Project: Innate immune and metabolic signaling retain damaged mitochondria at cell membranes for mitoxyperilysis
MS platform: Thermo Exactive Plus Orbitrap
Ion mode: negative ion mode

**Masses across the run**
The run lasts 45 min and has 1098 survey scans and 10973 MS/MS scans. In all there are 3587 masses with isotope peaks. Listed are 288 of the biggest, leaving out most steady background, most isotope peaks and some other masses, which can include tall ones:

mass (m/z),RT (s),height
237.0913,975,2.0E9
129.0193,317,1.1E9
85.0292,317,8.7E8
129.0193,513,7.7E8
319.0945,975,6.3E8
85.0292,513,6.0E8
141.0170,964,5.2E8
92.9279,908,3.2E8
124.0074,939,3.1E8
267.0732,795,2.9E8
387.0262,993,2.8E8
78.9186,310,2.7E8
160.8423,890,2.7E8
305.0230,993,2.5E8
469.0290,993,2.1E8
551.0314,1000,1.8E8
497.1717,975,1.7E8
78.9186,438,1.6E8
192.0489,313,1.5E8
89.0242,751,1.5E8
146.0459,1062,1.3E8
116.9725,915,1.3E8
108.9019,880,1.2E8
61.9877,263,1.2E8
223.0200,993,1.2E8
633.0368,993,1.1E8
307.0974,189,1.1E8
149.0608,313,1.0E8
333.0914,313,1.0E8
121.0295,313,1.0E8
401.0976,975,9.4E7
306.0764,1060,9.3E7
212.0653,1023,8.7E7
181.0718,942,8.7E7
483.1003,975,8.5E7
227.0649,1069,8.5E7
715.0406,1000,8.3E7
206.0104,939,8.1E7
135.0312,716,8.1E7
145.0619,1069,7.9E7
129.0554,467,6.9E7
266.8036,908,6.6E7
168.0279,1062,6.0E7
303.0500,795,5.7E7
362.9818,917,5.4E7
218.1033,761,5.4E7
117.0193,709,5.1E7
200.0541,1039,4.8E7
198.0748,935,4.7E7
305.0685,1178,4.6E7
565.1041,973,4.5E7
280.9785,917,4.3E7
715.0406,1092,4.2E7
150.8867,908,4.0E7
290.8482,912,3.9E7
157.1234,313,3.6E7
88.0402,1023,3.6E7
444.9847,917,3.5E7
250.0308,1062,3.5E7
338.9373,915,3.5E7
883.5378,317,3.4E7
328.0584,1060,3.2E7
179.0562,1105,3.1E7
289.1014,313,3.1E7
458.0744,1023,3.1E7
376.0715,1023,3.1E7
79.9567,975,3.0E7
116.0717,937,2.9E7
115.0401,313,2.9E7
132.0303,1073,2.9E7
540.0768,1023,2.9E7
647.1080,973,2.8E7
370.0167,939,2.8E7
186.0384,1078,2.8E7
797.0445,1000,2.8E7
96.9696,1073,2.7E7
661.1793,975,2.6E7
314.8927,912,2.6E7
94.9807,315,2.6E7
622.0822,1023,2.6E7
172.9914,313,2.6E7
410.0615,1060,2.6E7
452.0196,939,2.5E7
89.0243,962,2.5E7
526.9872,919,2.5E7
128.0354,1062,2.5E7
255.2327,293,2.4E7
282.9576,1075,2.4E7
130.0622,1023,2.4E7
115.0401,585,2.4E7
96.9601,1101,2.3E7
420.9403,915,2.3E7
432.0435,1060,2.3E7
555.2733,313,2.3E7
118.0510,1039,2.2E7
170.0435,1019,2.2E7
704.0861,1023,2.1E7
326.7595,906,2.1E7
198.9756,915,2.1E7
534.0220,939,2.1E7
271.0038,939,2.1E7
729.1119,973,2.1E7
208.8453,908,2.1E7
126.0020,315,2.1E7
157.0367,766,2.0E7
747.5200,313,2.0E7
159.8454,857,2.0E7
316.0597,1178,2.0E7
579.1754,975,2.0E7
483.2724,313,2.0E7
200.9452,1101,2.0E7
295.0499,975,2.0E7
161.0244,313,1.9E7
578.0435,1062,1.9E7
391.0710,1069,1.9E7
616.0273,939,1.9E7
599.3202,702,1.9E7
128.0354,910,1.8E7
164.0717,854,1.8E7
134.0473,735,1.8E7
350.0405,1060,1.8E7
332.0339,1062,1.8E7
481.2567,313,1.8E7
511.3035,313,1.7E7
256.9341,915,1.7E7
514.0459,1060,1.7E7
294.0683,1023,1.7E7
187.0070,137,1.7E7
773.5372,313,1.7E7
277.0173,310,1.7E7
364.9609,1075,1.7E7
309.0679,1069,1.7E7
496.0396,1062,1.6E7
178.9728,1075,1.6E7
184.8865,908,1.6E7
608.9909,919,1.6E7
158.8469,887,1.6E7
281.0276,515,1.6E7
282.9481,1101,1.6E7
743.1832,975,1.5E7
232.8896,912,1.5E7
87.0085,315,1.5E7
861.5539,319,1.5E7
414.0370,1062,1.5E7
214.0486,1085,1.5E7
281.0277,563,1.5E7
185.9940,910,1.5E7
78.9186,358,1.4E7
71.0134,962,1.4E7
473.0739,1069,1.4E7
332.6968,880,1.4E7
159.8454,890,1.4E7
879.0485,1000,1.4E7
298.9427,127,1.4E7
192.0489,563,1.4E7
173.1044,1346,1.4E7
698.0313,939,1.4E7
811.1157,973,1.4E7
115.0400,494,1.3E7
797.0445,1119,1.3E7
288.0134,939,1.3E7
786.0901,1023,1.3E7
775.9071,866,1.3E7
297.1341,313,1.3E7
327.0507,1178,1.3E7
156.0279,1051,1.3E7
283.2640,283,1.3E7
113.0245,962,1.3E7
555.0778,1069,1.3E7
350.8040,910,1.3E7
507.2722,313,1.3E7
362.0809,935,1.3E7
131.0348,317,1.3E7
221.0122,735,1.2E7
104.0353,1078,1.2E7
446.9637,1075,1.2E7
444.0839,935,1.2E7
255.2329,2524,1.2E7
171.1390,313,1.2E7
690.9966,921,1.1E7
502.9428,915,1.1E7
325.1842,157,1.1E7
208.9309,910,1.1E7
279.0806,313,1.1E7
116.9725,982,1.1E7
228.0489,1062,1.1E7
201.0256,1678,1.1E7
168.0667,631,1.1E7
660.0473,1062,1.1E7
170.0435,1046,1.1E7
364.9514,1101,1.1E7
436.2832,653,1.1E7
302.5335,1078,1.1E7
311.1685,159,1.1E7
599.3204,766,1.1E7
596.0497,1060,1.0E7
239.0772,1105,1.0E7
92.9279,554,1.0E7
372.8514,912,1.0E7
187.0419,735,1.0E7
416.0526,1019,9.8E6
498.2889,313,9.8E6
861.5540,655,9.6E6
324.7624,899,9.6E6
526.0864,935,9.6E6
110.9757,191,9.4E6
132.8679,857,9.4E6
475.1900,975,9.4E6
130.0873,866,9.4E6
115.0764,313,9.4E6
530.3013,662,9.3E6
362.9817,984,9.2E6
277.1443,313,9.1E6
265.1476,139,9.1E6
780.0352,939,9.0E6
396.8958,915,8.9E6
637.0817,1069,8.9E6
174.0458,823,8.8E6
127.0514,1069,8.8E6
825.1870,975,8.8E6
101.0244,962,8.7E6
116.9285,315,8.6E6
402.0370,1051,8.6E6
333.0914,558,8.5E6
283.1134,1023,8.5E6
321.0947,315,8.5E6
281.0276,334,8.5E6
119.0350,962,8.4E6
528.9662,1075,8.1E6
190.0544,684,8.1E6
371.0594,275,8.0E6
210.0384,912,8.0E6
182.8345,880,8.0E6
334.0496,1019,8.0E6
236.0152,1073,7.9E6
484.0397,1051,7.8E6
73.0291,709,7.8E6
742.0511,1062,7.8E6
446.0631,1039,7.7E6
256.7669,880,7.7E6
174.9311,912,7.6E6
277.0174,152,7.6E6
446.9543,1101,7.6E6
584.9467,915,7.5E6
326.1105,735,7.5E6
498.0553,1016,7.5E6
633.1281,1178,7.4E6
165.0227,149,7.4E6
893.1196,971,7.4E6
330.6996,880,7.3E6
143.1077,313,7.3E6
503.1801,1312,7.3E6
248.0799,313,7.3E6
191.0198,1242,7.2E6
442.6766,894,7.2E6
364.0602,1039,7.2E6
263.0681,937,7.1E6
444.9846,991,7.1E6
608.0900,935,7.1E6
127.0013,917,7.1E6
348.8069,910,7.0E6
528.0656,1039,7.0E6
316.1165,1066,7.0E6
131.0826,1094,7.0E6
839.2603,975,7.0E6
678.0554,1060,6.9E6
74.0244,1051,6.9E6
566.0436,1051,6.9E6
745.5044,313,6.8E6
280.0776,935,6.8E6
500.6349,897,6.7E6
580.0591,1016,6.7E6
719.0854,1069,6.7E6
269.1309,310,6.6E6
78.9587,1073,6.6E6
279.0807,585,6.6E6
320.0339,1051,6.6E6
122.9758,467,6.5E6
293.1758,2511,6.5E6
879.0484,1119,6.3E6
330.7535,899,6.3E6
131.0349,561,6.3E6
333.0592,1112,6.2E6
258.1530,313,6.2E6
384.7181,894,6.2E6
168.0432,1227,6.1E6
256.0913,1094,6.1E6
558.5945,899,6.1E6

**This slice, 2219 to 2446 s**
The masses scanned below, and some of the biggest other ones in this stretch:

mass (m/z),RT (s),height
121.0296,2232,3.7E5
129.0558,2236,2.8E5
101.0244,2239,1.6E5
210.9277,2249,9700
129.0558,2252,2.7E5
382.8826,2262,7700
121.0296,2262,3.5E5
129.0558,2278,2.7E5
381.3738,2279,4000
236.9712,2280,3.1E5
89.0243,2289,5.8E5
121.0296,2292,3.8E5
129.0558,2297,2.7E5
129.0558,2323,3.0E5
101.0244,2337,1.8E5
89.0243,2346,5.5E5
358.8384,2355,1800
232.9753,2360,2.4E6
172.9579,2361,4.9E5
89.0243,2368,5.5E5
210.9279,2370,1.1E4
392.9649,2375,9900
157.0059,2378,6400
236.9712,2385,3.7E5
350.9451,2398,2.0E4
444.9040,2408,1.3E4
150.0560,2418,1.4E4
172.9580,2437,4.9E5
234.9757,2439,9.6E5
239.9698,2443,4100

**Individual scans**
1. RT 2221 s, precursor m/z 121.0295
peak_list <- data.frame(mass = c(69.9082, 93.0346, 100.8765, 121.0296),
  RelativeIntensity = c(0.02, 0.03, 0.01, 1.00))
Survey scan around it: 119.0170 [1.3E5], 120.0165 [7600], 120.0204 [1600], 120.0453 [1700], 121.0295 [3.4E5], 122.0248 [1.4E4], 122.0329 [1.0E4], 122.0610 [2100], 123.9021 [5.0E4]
Likely formula C7H6O2 ([M-H]-, ion C7H5O2-).
Candidates for C7H6O2 [M-H]-, with the chance of each:
34% 3-Hydroxybenzaldehyde, O=Cc1cccc(O)c1
5% 2-hydroxy-4-methylidenecyclohexa-2,5-dien-1-one, C=C1C=CC(=O)C(O)=C1
4% 2-Hydroxybenzaldehyde, O=Cc1ccccc1O
57% something else

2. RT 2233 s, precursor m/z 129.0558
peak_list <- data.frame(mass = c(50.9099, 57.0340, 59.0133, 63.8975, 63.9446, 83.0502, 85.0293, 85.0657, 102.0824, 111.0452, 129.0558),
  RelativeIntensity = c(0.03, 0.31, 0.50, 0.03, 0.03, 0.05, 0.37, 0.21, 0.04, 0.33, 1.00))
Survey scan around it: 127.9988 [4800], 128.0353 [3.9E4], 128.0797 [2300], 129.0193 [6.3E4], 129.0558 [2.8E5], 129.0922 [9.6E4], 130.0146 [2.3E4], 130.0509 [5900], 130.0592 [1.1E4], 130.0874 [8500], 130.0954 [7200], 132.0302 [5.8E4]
Composition C6H9O3-; not identified further.

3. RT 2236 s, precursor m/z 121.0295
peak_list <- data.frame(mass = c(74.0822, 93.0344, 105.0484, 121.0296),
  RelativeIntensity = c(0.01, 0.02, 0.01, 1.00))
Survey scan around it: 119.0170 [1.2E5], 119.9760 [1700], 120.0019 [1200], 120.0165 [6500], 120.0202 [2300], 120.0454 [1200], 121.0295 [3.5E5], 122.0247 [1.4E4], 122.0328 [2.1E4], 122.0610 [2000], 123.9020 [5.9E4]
Likely formula C7H6O2 ([M-H]-, ion C7H5O2-).
Candidates for C7H6O2 [M-H]-, with the chance of each:
34% 3-Hydroxybenzaldehyde, O=Cc1cccc(O)c1
5% 2-hydroxy-4-methylidenecyclohexa-2,5-dien-1-one, C=C1C=CC(=O)C(O)=C1
4% 2-Hydroxybenzaldehyde, O=Cc1ccccc1O
57% something else

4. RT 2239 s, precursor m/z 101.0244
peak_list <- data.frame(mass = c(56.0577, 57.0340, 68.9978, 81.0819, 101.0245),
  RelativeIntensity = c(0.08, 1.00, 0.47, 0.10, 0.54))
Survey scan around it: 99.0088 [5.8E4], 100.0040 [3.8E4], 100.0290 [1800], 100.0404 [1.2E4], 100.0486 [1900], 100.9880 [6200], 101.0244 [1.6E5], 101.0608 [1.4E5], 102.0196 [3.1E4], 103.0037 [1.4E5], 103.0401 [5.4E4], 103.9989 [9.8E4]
Composition C4H5O3-; not identified further.

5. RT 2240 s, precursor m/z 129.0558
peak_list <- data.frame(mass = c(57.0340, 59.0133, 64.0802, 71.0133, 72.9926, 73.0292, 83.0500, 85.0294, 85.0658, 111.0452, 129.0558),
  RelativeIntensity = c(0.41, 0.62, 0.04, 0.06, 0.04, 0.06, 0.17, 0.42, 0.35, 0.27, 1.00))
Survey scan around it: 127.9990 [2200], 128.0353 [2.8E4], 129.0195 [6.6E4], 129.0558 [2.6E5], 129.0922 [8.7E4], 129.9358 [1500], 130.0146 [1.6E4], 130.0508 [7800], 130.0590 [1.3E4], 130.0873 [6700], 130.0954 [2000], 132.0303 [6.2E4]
Composition C6H9O3-; not identified further.

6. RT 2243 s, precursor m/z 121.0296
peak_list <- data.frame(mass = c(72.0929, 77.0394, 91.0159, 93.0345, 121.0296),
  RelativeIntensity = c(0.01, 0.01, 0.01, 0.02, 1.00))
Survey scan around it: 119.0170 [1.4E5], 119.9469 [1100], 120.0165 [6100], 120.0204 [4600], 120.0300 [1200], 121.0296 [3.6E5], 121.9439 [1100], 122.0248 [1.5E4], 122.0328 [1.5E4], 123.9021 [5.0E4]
Likely formula C7H6O2 ([M-H]-, ion C7H5O2-).
Candidates for C7H6O2 [M-H]-, with the chance of each:
5% 2-ethynyl-2,3-dihydropyran-6-one, C#CC1CC=CC(=O)O1
5% 3-Hydroxybenzaldehyde, O=Cc1cccc(O)c1
90% something else

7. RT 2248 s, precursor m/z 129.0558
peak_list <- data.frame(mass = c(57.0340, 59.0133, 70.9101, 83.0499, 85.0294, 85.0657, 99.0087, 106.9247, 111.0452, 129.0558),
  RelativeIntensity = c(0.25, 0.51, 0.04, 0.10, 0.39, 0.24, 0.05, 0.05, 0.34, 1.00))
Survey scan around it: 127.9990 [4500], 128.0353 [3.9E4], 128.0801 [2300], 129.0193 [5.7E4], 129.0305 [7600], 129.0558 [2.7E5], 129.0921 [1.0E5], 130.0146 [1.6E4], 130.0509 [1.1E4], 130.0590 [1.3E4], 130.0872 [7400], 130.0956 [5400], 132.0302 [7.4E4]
Composition C6H9O3-; not identified further.

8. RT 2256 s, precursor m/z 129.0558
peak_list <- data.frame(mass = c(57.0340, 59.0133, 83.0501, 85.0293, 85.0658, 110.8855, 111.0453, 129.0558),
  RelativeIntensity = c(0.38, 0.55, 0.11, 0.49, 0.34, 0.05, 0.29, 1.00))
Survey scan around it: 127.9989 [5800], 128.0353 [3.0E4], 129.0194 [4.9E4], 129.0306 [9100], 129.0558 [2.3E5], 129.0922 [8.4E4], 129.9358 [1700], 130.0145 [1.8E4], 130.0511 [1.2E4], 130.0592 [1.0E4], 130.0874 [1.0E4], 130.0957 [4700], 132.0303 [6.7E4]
Composition C6H9O3-; not identified further.

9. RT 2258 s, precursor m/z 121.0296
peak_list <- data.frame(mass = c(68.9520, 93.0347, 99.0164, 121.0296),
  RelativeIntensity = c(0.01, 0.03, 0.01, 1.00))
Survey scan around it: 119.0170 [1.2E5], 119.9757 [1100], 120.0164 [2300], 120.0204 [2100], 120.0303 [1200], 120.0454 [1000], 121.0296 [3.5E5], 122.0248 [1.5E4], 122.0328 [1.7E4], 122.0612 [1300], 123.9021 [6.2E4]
Likely formula C7H6O2 ([M-H]-, ion C7H5O2-).

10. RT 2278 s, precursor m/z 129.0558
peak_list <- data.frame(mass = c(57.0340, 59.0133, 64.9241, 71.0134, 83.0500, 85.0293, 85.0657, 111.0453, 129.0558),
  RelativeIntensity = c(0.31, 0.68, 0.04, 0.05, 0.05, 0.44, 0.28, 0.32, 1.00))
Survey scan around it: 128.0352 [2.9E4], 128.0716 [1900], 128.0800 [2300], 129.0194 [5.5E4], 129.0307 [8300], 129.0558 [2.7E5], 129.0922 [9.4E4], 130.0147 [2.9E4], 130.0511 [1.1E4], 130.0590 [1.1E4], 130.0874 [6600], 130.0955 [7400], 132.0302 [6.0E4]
Composition C6H9O3-; not identified further.

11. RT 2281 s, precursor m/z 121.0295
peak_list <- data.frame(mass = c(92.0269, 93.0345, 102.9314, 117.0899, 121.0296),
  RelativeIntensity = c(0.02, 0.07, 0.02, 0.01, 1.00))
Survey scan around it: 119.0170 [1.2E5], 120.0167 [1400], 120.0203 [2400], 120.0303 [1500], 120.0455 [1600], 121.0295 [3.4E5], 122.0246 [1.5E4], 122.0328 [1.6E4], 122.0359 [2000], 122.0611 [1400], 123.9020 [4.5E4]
Likely formula C7H6O2 ([M-H]-, ion C7H5O2-).
Candidates for C7H6O2 [M-H]-, with the chance of each:
27% 2-Hydroxybenzaldehyde, O=Cc1ccccc1O
4% 3-Hydroxybenzaldehyde, O=Cc1cccc(O)c1
69% something else

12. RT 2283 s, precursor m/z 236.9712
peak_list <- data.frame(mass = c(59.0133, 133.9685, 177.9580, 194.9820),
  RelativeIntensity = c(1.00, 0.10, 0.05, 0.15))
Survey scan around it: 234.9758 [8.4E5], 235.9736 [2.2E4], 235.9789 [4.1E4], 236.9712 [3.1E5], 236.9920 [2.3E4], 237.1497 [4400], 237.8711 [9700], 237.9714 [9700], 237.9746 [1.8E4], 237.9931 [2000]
Ion C6H5O8S-; neutral C6H6O8S, RDBE 4; structure open.

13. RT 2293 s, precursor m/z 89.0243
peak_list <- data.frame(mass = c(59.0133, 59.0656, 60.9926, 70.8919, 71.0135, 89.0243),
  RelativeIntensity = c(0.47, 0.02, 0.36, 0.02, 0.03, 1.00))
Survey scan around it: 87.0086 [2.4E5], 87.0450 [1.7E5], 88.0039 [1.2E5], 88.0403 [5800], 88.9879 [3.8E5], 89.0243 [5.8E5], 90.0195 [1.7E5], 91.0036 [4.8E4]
Likely formula C3H6O3 ([M-H]-, ion C3H5O3-).
Candidates for C3H6O3 [M-H]-, with the chance of each:
49% 3-hydroxypropionic acid, O=C(O)CCO
14% Dihydroxyacetone, O=C(CO)CO
3% oxetane-2,2-diol, OC1(O)CCO1
34% something else

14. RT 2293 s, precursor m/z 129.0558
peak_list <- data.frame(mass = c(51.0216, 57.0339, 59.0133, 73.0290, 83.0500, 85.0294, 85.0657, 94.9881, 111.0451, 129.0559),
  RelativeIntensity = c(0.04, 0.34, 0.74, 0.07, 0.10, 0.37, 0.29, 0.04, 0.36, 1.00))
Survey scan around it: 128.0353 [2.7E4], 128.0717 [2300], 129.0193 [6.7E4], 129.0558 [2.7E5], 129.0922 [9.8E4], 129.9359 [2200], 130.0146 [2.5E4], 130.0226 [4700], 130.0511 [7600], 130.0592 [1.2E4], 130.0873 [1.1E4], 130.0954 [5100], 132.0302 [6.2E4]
Composition C6H9O3-; not identified further.

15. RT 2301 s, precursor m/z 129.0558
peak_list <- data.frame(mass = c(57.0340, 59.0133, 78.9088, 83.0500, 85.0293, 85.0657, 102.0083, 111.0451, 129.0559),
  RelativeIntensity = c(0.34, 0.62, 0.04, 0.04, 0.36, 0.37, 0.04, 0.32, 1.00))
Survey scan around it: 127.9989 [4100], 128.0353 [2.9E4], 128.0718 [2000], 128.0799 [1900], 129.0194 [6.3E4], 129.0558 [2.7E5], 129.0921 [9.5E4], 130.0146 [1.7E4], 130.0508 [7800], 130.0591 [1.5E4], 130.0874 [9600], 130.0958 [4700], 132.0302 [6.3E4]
Composition C6H9O3-; not identified further.

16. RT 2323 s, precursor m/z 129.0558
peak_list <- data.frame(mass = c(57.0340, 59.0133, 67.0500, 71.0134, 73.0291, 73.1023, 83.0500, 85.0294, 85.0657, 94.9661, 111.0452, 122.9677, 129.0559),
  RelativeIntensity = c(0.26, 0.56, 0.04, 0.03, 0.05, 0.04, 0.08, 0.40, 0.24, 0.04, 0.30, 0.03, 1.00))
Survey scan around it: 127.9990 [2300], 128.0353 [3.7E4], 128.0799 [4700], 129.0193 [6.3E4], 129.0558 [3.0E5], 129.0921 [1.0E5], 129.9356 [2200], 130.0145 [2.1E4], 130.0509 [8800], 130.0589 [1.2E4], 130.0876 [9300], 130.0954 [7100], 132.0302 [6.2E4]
Composition C6H9O3-; not identified further.

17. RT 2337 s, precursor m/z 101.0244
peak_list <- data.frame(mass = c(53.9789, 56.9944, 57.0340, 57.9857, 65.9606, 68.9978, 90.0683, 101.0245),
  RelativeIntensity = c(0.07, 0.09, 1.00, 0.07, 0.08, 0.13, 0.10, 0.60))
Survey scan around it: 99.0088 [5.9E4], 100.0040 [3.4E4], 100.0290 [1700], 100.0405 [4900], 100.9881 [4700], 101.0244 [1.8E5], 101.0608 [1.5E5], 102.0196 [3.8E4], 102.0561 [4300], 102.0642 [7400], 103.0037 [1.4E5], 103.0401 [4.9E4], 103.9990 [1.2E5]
Composition C4H5O3-; not identified further.

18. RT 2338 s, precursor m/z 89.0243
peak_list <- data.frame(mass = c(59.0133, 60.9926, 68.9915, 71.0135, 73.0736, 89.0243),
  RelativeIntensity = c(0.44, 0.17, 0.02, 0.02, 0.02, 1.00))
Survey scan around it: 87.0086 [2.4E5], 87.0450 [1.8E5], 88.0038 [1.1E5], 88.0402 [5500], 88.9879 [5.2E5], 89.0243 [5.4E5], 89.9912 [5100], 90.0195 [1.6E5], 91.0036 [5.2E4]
Likely formula C3H6O3 ([M-H]-, ion C3H5O3-).
Candidates for C3H6O3 [M-H]-, with the chance of each:
49% 3-hydroxypropionic acid, O=C(O)CCO
14% Dihydroxyacetone, O=C(CO)CO
3% oxetane-2,2-diol, OC1(O)CCO1
34% something else

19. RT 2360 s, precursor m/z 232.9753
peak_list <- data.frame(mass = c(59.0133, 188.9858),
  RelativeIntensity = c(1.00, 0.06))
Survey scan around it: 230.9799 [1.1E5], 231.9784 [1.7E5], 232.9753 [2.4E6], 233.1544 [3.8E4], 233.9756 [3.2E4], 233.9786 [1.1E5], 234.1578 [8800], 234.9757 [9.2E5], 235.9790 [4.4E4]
Fragments with one fitting formula: 59.0133 C2H3O2-. Formula candidates: C7H5O7S- 0.50. Top candidate: [M-H]- of C7H6O7S. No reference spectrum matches.

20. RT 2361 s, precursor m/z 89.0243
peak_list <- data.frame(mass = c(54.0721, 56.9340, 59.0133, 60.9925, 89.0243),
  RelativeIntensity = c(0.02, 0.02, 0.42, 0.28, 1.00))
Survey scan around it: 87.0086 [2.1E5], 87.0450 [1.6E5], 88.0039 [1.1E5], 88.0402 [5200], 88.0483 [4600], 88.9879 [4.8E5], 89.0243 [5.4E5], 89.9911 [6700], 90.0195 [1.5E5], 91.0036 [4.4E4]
Losses from the precursor: C2H4 to 60.9925, CH2O to 59.0133. [M-H]- of C3H6O3; best candidate, uncertain: Glyceraldehyde, O=CC(O)CO. A better scan would help confirm this.
Candidates for C3H6O3 [M-H]-, with the chance of each:
53% Glyceraldehyde, O=CC(O)CO
5% 2-(hydroxymethyl)oxiran-2-ol, OCC1(O)CO1
4% oxetane-2,2-diol, OC1(O)CCO1
38% something else

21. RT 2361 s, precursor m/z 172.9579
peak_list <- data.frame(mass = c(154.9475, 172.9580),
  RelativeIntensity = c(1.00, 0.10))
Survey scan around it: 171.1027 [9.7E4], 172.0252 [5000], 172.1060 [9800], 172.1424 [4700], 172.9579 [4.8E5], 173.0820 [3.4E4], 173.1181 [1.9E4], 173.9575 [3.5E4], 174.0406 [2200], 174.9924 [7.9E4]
Reads as inorganic or metal-containing ion.

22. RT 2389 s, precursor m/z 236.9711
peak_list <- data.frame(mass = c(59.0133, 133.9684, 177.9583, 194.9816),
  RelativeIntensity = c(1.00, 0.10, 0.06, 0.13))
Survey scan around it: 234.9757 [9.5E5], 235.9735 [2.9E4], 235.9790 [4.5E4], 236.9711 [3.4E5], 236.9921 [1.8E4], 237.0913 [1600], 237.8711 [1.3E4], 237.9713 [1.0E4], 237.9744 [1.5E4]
Formula C6H6O8S ([M-H]-), rings plus double bonds: 4. No structure assigned.

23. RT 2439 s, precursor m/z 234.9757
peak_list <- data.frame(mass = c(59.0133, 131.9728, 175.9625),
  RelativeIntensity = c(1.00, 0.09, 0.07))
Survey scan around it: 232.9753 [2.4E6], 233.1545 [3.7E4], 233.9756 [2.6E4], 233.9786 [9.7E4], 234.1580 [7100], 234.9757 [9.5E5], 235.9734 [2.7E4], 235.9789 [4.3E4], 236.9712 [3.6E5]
Fragments with one fitting formula: 59.0133 C2H3O2-. Formula candidates: C6H4ClN2O6- 0.26. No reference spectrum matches.

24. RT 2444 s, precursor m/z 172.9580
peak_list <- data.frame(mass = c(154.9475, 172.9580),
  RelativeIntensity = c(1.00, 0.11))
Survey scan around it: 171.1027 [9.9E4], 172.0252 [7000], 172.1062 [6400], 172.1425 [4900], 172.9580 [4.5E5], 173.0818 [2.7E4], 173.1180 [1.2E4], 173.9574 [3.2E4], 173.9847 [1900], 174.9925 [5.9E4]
Reads as inorganic or metal-containing ion.

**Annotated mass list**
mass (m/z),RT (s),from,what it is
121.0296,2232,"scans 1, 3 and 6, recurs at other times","probably C7H6O2 [M-H]- (perhaps background, or a peak's tail)"
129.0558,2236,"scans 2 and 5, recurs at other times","C6H9O3- (perhaps background, or a peak's tail)"
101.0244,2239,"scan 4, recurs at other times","C4H5O3- (perhaps background, or a peak's tail)"
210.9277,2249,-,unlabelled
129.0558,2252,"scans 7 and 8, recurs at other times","C6H9O3- (perhaps background, or a peak's tail)"
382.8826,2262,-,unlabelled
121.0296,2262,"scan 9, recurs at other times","probably C7H6O2 [M-H]- (perhaps background, or a peak's tail)"
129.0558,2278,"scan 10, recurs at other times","C6H9O3- (perhaps background, or a peak's tail)"
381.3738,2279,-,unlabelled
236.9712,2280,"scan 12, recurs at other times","C6H5O8S- (perhaps background, or a peak's tail)"
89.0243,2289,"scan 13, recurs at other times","probably C3H6O3 [M-H]- (perhaps background, or a peak's tail)"
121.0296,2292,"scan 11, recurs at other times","probably C7H6O2 [M-H]- (perhaps background, or a peak's tail)"
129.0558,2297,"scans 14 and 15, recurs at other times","C6H9O3- (perhaps background, or a peak's tail)"
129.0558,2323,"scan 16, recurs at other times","C6H9O3- (perhaps background, or a peak's tail)"
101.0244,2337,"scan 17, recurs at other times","C4H5O3- (perhaps background, or a peak's tail)"
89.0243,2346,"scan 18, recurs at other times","probably C3H6O3 [M-H]- (perhaps background, or a peak's tail)"
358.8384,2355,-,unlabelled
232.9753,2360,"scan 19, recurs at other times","unlabelled (perhaps background, or a peak's tail)"
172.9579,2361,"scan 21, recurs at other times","probably an inorganic or metal-containing ion (perhaps background, or a peak's tail)"
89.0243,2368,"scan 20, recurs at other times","tentatively Glyceraldehyde, C3H6O3 [M-H]- (perhaps background, or a peak's tail)"
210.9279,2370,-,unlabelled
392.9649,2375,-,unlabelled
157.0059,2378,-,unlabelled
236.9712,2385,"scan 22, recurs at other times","probably C6H6O8S [M-H]- (perhaps background, or a peak's tail)"
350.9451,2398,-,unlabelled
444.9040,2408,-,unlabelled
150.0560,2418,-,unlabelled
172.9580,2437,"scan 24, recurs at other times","probably an inorganic or metal-containing ion (perhaps background, or a peak's tail)"
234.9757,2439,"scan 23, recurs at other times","unlabelled (perhaps background, or a peak's tail)"
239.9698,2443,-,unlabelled